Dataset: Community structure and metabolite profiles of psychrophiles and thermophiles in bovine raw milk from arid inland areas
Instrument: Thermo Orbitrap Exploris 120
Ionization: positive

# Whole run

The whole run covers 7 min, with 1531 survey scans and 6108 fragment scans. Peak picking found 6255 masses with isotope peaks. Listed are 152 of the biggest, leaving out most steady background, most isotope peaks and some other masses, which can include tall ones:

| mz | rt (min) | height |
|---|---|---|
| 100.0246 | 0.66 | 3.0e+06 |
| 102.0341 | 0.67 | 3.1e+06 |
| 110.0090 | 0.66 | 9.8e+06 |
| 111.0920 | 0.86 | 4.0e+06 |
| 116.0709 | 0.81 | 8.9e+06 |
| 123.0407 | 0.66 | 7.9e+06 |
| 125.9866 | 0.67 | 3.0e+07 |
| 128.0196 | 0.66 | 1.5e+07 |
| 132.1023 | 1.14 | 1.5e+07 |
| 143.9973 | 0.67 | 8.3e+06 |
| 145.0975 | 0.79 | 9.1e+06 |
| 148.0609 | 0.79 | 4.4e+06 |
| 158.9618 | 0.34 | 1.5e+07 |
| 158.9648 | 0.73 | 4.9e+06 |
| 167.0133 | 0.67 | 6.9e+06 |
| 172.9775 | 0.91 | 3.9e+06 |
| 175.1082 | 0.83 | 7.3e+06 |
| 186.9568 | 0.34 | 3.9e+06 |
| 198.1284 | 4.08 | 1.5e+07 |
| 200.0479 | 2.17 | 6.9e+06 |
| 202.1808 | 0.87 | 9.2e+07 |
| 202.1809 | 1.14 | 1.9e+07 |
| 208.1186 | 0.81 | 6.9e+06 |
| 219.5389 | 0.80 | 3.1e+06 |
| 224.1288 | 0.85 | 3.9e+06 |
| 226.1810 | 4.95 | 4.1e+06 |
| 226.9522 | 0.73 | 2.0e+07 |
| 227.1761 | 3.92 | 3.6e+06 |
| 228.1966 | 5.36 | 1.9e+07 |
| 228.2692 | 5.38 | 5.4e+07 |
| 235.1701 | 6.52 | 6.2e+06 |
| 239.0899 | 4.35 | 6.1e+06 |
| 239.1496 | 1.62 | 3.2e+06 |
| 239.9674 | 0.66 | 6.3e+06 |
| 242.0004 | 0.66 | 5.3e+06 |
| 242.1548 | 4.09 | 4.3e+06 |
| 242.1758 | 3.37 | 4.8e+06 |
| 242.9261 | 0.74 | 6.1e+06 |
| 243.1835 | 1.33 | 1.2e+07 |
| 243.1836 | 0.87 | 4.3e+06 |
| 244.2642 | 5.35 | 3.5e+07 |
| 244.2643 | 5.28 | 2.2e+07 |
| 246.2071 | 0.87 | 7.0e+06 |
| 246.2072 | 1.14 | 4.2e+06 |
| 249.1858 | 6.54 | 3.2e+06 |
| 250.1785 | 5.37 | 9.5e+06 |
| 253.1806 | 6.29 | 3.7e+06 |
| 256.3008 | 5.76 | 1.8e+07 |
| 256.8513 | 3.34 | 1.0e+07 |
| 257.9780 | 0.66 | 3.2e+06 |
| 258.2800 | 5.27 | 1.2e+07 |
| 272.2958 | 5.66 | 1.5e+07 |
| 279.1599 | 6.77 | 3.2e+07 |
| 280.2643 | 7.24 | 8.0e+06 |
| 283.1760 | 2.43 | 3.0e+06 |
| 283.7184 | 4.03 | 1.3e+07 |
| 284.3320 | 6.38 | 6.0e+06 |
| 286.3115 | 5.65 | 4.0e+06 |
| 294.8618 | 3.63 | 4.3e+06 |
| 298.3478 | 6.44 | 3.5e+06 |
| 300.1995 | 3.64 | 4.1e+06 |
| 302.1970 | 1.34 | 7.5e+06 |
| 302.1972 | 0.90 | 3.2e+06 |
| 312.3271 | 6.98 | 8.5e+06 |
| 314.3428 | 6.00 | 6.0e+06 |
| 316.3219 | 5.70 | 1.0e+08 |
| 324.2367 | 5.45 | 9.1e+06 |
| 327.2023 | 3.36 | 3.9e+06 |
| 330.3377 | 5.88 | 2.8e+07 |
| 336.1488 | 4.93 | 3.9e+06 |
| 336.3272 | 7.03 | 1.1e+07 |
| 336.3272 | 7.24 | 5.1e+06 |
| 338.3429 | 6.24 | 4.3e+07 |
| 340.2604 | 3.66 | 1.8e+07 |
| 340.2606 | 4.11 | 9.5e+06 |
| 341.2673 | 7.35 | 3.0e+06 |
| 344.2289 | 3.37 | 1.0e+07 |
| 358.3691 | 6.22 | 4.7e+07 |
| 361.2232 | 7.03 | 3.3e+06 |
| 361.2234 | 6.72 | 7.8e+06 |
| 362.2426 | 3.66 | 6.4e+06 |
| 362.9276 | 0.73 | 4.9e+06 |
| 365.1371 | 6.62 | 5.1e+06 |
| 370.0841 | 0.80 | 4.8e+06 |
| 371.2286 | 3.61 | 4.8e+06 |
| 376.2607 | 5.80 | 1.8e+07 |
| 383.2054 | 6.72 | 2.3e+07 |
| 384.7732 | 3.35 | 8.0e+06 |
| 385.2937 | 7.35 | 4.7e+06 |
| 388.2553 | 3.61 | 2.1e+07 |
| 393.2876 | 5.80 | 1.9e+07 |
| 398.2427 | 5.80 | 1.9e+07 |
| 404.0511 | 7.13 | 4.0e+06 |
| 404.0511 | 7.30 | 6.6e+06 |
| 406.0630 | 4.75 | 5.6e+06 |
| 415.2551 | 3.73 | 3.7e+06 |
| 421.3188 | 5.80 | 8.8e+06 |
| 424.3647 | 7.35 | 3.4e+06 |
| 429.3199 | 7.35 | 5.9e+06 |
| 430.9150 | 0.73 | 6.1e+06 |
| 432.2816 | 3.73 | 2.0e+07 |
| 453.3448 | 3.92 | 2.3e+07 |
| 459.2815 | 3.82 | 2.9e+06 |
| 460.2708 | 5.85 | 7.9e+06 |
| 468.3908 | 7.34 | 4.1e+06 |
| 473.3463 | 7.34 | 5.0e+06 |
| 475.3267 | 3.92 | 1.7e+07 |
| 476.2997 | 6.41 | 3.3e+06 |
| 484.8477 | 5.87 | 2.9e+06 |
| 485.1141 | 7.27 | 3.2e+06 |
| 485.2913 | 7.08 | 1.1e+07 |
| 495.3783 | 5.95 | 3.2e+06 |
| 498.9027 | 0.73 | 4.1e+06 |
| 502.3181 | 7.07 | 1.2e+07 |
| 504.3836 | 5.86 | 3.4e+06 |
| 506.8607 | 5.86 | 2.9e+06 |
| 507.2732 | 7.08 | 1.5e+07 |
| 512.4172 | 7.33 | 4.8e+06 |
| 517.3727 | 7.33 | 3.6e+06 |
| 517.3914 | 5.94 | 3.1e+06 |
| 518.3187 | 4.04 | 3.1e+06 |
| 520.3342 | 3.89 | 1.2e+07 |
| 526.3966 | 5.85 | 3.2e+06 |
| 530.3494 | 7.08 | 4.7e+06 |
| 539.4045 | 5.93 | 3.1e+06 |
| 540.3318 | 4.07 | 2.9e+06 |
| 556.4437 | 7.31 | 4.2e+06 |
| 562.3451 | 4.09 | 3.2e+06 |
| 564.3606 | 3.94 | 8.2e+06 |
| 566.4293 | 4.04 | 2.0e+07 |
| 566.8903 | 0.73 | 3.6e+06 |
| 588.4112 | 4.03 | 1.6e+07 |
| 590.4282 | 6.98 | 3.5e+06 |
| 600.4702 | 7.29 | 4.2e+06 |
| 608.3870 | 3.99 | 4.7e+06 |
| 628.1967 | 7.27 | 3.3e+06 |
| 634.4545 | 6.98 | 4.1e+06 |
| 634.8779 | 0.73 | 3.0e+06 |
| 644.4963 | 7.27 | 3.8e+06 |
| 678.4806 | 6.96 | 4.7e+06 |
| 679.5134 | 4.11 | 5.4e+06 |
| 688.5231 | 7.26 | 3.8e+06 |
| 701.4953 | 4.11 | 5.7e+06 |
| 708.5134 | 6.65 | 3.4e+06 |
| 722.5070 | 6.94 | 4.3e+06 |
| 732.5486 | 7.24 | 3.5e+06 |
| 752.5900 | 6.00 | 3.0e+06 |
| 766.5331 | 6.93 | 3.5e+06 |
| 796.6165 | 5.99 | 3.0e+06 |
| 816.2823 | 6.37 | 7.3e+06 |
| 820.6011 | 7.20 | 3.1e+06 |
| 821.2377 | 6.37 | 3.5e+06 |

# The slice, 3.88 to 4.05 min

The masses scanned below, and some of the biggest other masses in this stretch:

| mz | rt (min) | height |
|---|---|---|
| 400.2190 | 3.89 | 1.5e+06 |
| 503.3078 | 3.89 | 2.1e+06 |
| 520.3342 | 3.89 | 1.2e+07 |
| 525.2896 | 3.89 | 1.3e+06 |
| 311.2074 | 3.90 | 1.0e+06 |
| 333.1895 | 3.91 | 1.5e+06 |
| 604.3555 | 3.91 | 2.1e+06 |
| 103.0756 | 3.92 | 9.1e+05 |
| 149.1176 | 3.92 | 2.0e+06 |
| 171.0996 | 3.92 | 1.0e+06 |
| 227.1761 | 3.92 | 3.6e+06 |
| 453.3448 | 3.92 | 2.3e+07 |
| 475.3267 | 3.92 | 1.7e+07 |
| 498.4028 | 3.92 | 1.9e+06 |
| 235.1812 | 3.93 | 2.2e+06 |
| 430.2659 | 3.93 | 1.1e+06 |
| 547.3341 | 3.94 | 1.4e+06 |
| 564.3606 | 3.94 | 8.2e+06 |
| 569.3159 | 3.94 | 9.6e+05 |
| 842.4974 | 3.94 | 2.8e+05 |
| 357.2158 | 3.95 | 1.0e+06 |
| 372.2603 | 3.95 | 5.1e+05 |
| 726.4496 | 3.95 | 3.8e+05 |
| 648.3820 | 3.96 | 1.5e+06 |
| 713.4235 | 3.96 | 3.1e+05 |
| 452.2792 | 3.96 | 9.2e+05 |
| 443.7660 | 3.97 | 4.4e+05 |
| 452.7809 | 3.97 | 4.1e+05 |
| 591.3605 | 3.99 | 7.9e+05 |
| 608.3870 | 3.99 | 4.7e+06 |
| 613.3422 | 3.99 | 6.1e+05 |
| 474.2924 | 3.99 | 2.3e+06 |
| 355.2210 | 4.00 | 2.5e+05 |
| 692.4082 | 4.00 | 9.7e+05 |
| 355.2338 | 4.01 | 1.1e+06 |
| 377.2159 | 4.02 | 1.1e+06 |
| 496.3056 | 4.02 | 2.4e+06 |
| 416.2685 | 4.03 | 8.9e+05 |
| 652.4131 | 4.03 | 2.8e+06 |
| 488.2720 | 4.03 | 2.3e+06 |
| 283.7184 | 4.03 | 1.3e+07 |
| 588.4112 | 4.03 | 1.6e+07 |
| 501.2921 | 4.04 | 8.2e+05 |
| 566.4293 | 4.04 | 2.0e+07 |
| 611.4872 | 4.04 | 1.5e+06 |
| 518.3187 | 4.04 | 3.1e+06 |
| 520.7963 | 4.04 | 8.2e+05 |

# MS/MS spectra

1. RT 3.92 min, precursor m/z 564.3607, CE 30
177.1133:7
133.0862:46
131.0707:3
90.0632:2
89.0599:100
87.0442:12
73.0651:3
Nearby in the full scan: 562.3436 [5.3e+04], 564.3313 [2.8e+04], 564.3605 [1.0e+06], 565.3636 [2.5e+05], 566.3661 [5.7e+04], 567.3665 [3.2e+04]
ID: [M+NH4]+ of C24H50O13. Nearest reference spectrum dodecaethylene glycol, C(COCCOCCOCCOCCOCCOCCOCCOCCO)OCCOCCOCCO; the fit is partial, so an isomer is as likely. Class: Organic oxygen compounds / Organooxygen compounds.
Annotated peaks:
- 177.1133 C8H17O4+
- 133.0862 C6H13O3+
- 131.0707 C6H11O3+
- 89.0599 C4H9O2+
- 87.0442 C4H7O2+
- 73.0651 C4H9O+

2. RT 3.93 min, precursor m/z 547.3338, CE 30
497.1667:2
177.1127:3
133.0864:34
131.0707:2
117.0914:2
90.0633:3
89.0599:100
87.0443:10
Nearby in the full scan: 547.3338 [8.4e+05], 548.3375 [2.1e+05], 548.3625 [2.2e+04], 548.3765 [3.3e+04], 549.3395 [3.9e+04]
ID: Comes out with scan 1, and the two masses fit one molecule, C24H50O13, as [M+NH4]+ there and [M+H]+ here. [M+H]+ of C24H50O13, probably dodecaethylene glycol, OCCOCCOCCOCCOCCOCCOCCOCCOCCOCCOCCOCCO. (p = 0.84).
Annotated peaks:
- 133.0864 C6H13O3+ (piece *CCOCCOCCO)
- 89.0599 C4H9O2+ (piece *CCOCCO)
- 87.0443 C4H7O2+
Ranked candidates for C24H50O13 [M+H]+:
- dodecaethylene glycol, OCCOCCOCCOCCOCCOCCOCCOCCOCCOCCOCCOCCO, p=84%
- something else, p=16%

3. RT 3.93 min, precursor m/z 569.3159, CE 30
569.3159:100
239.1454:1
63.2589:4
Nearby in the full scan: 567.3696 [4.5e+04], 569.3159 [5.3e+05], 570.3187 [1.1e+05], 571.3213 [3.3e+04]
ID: Elutes with scan 2, and together they fit one molecule, C24H50O13, as [M+H]+ there and [M+Na]+ here. That would make the ion C24H50NaO13+.

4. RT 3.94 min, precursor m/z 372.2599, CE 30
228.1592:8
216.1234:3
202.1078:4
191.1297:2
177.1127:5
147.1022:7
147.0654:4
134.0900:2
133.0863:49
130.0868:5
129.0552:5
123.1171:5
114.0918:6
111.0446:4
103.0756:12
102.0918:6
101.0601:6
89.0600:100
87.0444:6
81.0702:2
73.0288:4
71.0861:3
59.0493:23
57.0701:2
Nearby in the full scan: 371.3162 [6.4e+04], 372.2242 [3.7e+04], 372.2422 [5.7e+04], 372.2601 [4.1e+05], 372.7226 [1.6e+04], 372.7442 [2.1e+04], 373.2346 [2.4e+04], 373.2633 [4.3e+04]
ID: Likely formula C16H34O8 ([M+NH4]+, ion C16H38NO8+). (p = 0.96). Likely class: Organooxygen compounds.
Annotated peaks:
- 202.1078 C9H16NO4+
- 177.1127 C8H17O4+
- 147.1022 C7H15O3+
- 147.0654 C6H11O4+
- 133.0863 C6H13O3+
- 129.0552 C6H9O3+
- 123.1171 C9H15+
- 103.0756 C5H11O2+
- 101.0601 C5H9O2+
- 89.0600 C4H9O2+
- 87.0444 C4H7O2+
- 59.0493 C3H7O+
Ranked candidates for C16H34O8 [M+NH4]+:
- COCCOCCOCCOCCOCCOCCOCCOC, p=8%
- CC(O)COC(C)COCCOCCOCCOCCOCCO (in silico), p=6%
- OCCCOCCOCCOCCOCCOCCOCCCO, p=4%
- something else, p=82%

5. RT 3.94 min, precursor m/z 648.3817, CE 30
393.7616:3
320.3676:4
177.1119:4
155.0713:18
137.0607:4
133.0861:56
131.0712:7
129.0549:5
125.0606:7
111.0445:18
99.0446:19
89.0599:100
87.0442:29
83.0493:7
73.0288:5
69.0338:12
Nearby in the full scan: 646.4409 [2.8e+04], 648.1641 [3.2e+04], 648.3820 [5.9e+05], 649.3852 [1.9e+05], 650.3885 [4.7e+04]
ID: Likely formula C28H54O15 ([M+NH4]+, ion C28H58NO15+). (p = 0.94).
Annotated peaks:
- 177.1119 C8H17O4+
- 155.0713 C8H11O3+
- 133.0861 C6H13O3+
- 131.0712 C6H11O3+
- 129.0549 C6H9O3+
- 125.0606 C7H9O2+
- 111.0445 C6H7O2+
- 99.0446 C5H7O2+
- 89.0599 C4H9O2+
- 87.0442 C4H7O2+
- 83.0493 C5H7O+
- 73.0288 C3H5O2+
- 69.0338 C4H5O+
Ranked candidates for C28H54O15 [M+NH4]+:
- OCCOCCOCCOCCOCCOCCOC1COC2C(OCCOCCOCCOCCOCCO)COC12 (in silico), p=14%
- something else, p=86%

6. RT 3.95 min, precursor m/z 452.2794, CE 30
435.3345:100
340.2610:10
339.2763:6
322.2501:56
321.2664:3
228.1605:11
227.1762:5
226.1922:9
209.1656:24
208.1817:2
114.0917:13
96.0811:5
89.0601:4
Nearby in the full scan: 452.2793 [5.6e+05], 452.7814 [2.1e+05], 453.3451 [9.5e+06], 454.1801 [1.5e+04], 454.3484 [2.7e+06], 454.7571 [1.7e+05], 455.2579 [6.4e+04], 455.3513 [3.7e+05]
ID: Likely multiply charged ion. This ion alone may not settle the call. (p = 0.90)

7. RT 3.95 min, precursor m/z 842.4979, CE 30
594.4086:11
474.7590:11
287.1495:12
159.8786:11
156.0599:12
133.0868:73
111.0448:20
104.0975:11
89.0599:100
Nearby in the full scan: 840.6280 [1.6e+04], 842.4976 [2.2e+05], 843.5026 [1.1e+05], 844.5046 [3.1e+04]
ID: By mass alone: 133.0868 C6H13O3+, 111.0448 C6H7O2+, 89.0599 C4H9O2+. Commonly read as 133.0868 (polyethylene glycol unit), 89.0599 (polyethylene glycol unit), though other structures fit. No formula scored well. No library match.

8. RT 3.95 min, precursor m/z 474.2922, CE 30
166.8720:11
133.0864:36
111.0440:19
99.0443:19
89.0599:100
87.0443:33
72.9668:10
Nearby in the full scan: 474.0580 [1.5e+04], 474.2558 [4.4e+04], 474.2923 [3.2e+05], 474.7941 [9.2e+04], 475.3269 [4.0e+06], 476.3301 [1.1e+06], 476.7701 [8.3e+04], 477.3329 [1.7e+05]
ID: Likely multiply charged ion. This ion alone may not settle the call. (p = 0.90)

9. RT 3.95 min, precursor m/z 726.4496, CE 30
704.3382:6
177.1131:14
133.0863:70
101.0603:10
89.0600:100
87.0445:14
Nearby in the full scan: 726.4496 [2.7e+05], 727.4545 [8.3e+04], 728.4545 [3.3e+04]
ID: Likely formula C31H64O17 ([M+NH4]+, ion C31H68NO17+). (p = 0.80).
Annotated peaks:
- 177.1131 C8H17O4+
- 133.0863 C6H13O3+
- 101.0603 C5H9O2+
- 89.0600 C4H9O2+
- 87.0445 C4H7O2+
Ranked candidates for C31H64O17 [M+NH4]+:
- OCCOCCOCCOCCOCCOCCOCCOCC(O)COCCOCCOCCOCCOCCOCCOCCO (in silico), p=7%
- OCCOCCOCCOCCOCCOCCOCCOCCOCC(O)COCCOCCOCCOCCOCCOCCO (in silico), p=3%
- something else, p=90%

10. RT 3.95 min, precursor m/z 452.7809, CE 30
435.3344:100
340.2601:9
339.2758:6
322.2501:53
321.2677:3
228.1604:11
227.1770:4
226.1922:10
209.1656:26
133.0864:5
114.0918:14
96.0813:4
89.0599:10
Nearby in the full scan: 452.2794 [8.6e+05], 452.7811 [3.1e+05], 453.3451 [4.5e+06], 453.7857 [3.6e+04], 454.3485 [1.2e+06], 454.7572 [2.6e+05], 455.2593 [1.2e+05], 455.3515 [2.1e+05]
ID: By mass alone: 133.0864 C6H13O3+, 114.0918 C6H12NO+, 89.0599 C4H9O2+. No formula scored well. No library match. The spectrum may be mixed.

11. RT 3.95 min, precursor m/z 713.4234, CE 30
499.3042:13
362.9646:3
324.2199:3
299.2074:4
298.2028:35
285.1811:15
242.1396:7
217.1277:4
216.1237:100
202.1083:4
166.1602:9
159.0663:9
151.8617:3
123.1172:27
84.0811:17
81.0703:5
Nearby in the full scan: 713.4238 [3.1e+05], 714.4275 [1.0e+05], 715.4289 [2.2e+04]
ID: Best ion formula, uncertain: C36H61N2O12+. (p = 0.67).
Annotated peaks:
- 499.3042 C25H43N2O8+
- 298.2028 C16H28NO4+
- 285.1811 C14H25N2O4+
- 242.1396 C12H20NO4+
- 216.1237 C10H18NO4+
- 202.1083 C9H16NO4+
- 166.1602 C11H20N+
- 159.0663 C7H11O4+
- 123.1172 C9H15+
- 84.0811 C5H10N+
- 81.0703 C6H9+

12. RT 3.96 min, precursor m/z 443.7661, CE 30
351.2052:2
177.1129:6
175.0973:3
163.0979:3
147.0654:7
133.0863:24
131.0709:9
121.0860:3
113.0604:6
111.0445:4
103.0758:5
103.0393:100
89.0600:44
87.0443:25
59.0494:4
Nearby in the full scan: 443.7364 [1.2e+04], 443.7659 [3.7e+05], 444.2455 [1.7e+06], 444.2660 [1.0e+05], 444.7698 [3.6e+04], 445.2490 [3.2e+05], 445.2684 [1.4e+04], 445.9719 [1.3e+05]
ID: By mass alone: 147.0654 C6H11O4+, 133.0863 C6H13O3+, 131.0709 C6H11O3+, 113.0604 C6H9O2+, 103.0393 C4H7O3+, 89.0600 C4H9O2+, 87.0443 C4H7O2+. Commonly read as 133.0863 (polyethylene glycol unit), 89.0600 (polyethylene glycol unit), though other structures fit. No formula scored well. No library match. The spectrum may be mixed.

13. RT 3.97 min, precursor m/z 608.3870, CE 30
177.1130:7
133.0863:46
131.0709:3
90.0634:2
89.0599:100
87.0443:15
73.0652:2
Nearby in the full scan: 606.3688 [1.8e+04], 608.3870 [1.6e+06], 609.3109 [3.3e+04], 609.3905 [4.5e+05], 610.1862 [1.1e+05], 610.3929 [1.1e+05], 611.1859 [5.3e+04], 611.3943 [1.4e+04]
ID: [M+NH4]+ of C26H54O14. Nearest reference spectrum HO-PEG13-OH, C(COCCOCCOCCOCCOCCOCCOCCO)OCCOCCOCCOCCOCCO; the fit is partial, so an isomer is as likely.
Annotated peaks:
- 177.1130 C8H17O4+
- 133.0863 C6H13O3+
- 89.0599 C4H9O2+
- 87.0443 C4H7O2+
- 73.0652 C4H9O+

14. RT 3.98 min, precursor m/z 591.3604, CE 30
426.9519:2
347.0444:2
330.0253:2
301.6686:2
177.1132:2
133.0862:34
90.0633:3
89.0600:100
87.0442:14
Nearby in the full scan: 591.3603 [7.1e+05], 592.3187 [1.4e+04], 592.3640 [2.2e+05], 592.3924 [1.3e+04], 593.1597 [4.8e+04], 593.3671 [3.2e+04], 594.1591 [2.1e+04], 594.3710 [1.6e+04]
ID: Appears at about the same time as scan 13, and the two masses fit one molecule, C26H54O14, as [M+NH4]+ there and [M+H]+ here. Level 3: C26H54O14 | [M+H]+ | HO-PEG13-OH or isomer | OCCOCCOCCOCCOCCOCCOCCOCCOCCOCCOCCOCCOCCO.
Annotated peaks:
- 177.1132 C8H17O4+
- 133.0862 C6H13O3+
- 89.0600 C4H9O2+
- 87.0442 C4H7O2+

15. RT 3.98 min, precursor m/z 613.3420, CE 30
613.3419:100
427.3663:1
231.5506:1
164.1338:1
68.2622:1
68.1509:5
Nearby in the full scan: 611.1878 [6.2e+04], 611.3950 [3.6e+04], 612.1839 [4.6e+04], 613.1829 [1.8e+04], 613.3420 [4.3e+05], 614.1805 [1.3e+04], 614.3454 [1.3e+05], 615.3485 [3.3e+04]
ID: Elutes with scan 13, and the two masses fit one molecule, C26H54O14, as [M+NH4]+ there and [M+Na]+ here. That would make the ion C26H54NaO14+.

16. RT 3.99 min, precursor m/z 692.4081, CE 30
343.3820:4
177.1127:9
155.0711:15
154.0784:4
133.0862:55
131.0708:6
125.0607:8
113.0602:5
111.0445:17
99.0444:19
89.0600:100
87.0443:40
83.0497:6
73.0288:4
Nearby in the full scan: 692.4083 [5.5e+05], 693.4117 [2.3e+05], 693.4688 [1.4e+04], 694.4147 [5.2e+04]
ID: Likely formula C30H58O16 ([M+NH4]+, ion C30H62NO16+). (p = 0.96).
Annotated peaks:
- 177.1127 C8H17O4+
- 155.0711 C8H11O3+
- 133.0862 C6H13O3+
- 131.0708 C6H11O3+
- 125.0607 C7H9O2+
- 113.0602 C6H9O2+
- 111.0445 C6H7O2+
- 99.0444 C5H7O2+
- 89.0600 C4H9O2+
- 87.0443 C4H7O2+
- 83.0497 C5H7O+

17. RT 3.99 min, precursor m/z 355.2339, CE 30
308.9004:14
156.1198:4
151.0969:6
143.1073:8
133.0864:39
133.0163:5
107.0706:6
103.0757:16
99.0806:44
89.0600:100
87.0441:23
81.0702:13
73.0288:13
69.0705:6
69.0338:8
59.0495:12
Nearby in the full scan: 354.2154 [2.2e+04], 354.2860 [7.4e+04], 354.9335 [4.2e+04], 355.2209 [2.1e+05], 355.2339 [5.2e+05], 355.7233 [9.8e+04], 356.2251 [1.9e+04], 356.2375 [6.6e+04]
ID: Likely formula C16H34O8 ([M+H]+, ion C16H35O8+). (p = 0.95). Likely class: Organooxygen compounds.
Annotated peaks:
- 151.0969 C6H15O4+
- 143.1073 C8H15O2+
- 133.0864 C6H13O3+
- 107.0706 C4H11O3+
- 103.0757 C5H11O2+
- 99.0806 C6H11O+
- 89.0600 C4H9O2+
- 87.0441 C4H7O2+
- 81.0702 C6H9+
- 73.0288 C3H5O2+
- 69.0705 C5H9+
- 69.0338 C4H5O+
- 59.0495 C3H7O+
Ranked candidates for C16H34O8 [M+H]+:
- CCC(CO)(COCCOCCO)COCCOCCOCCO (in silico), p=15%
- something else, p=85%

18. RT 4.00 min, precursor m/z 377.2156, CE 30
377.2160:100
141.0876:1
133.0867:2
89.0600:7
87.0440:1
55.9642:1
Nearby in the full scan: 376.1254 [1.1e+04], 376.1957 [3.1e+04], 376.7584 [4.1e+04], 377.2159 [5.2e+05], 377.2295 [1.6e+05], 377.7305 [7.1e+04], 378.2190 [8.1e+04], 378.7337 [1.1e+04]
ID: Elutes with scan 17, and together they fit one molecule, C16H34O8, as [M+H]+ there and [M+Na]+ here. The ion is then C16H34NaO8+.
Annotated peaks:
- 377.2160 C16H34NaO8+ precursor
- 133.0867 C6H13O3+
- 89.0600 C4H9O2+
- 87.0440 C4H7O2+

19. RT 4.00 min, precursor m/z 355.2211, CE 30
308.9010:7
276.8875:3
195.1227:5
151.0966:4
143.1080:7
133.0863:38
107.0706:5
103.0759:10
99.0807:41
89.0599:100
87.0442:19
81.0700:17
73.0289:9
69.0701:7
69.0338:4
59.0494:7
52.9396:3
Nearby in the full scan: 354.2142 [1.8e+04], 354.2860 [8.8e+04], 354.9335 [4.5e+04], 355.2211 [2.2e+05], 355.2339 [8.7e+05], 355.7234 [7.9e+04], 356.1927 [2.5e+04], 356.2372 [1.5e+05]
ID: By mass alone: 133.0863 C6H13O3+, 103.0759 C5H11O2+, 99.0807 C6H11O+, 89.0599 C4H9O2+, 87.0442 C4H7O2+, 81.0700 C6H9+, 73.0289 C3H5O2+, 69.0701 C5H9+, 59.0494 C3H7O+. Commonly read as 133.0863 (polyethylene glycol unit), 89.0599 (polyethylene glycol unit), though other structures fit. No formula scored well. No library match. The spectrum may be mixed.

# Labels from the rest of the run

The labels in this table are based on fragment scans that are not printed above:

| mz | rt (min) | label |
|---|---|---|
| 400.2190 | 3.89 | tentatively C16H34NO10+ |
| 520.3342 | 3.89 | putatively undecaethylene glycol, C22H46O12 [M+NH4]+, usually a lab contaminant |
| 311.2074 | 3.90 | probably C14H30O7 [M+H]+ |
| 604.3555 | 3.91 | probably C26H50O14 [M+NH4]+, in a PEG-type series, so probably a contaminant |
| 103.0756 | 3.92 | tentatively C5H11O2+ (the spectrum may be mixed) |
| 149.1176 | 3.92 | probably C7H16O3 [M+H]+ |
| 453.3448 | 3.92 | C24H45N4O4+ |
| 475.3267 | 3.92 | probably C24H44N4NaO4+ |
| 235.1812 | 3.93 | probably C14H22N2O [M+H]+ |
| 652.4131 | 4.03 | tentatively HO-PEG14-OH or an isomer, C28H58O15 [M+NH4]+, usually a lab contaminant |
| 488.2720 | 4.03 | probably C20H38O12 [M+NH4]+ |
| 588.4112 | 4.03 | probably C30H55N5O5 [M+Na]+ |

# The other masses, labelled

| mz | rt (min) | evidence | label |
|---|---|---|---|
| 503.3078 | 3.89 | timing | probably [M+H]+ of the molecule that gives 520.3342 (putatively undecaethylene glycol), usually a lab contaminant |
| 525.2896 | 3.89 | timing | probably [M+Na]+ of the molecule that gives 520.3342 (putatively undecaethylene glycol), usually a lab contaminant |
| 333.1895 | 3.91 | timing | probably [M+Na]+ of the molecule that gives 311.2074 (C14H30O7) |
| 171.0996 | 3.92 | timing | probably [M+Na]+ of the molecule that gives 149.1176 (C7H16O3) |
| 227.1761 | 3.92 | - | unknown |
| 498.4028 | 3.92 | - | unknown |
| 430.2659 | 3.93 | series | likely an ethoxylated polymer, in a series 44.026 Da apart in neutral mass |
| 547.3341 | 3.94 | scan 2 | likely dodecaethylene glycol, C24H50O13 [M+H]+, usually a lab contaminant |
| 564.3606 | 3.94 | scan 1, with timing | probably [M+NH4]+ of the molecule that gives 547.3341 (likely dodecaethylene glycol), usually a lab contaminant |
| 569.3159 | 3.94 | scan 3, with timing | probably [M+Na]+ of the molecule that gives 547.3341 (likely dodecaethylene glycol), usually a lab contaminant |
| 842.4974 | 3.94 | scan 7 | unknown |
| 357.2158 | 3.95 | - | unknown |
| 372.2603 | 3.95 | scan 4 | probably C16H34O8 [M+NH4]+ |
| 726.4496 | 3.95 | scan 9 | probably C31H64O17 [M+NH4]+ |
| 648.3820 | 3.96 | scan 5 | probably C28H54O15 [M+NH4]+, in a PEG-type series, so probably a contaminant |
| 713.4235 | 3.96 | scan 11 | tentatively C36H61N2O12+ |
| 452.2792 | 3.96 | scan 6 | probably a multiply charged ion, in a PEG-type series, so probably a contaminant |
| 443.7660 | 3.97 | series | likely an ethoxylated polymer, in a series 44.026 Da apart in neutral mass |
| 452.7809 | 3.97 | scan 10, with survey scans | probably an isotope peak of 452.2792 |
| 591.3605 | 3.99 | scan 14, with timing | probably [M+H]+ of the molecule that gives 608.3870 (tentatively HO-PEG13-OH or an isomer), usually a lab contaminant |
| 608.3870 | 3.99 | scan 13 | tentatively HO-PEG13-OH or an isomer, C26H54O14 [M+NH4]+, usually a lab contaminant |
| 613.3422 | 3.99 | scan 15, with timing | probably [M+Na]+ of the molecule that gives 608.3870 (tentatively HO-PEG13-OH or an isomer), usually a lab contaminant |
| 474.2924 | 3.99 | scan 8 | probably a multiply charged ion, in a PEG-type series, so probably a contaminant |
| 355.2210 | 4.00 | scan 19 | unknown |
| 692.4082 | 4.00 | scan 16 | probably C30H58O16 [M+NH4]+, in a PEG-type series, so probably a contaminant |
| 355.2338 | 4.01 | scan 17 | probably C16H34O8 [M+H]+ |
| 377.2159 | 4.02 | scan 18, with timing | probably [M+Na]+ of the molecule that gives 355.2338 (C16H34O8) |
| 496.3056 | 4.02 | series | likely an ethoxylated polymer, in a series 44.026 Da apart in neutral mass |
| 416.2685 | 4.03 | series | likely an ethoxylated polymer, in a series 44.026 Da apart in neutral mass |
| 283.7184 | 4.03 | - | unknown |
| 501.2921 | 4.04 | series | likely an ethoxylated polymer, in a series 44.026 Da apart in neutral mass |
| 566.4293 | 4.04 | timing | probably [M+H]+ of the molecule that gives 588.4112 (C30H55N5O5) |
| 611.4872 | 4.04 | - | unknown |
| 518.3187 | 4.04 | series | likely an ethoxylated polymer, in a series 44.026 Da apart in neutral mass |
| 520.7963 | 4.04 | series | likely an ethoxylated polymer, in a series 44.026 Da apart in neutral mass |

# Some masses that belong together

- At 3.89 min, 3 masses probably come from one molecule, putatively undecaethylene glycol (C22H46O12), usually a lab contaminant: 520.3342 [M+NH4]+, 503.3078 [M+H]+ and 525.2896 [M+Na]+.
- At 3.90 min, 2 masses probably come from one molecule, C14H30O7: 311.2074 [M+H]+ and 333.1895 [M+Na]+.
- At 3.92 min, 2 masses probably come from one molecule, C7H16O3: 149.1176 [M+H]+ and 171.0996 [M+Na]+.
- At 3.94 min, 3 masses probably come from one molecule, likely dodecaethylene glycol (C24H50O13), usually a lab contaminant: 547.3341 [M+H]+, 569.3159 [M+Na]+ and 564.3606 [M+NH4]+.
- At 3.99 min, 3 masses probably come from one molecule, tentatively HO-PEG13-OH or an isomer (C26H54O14), usually a lab contaminant: 608.3870 [M+NH4]+, 591.3605 [M+H]+ and 613.3422 [M+Na]+.
- At 4.01 min, 2 masses probably come from one molecule, C16H34O8: 355.2338 [M+H]+ and 377.2159 [M+Na]+.
- At 4.03 min, 2 masses probably come from one molecule, C30H55N5O5: 588.4112 [M+Na]+ and 566.4293 [M+H]+.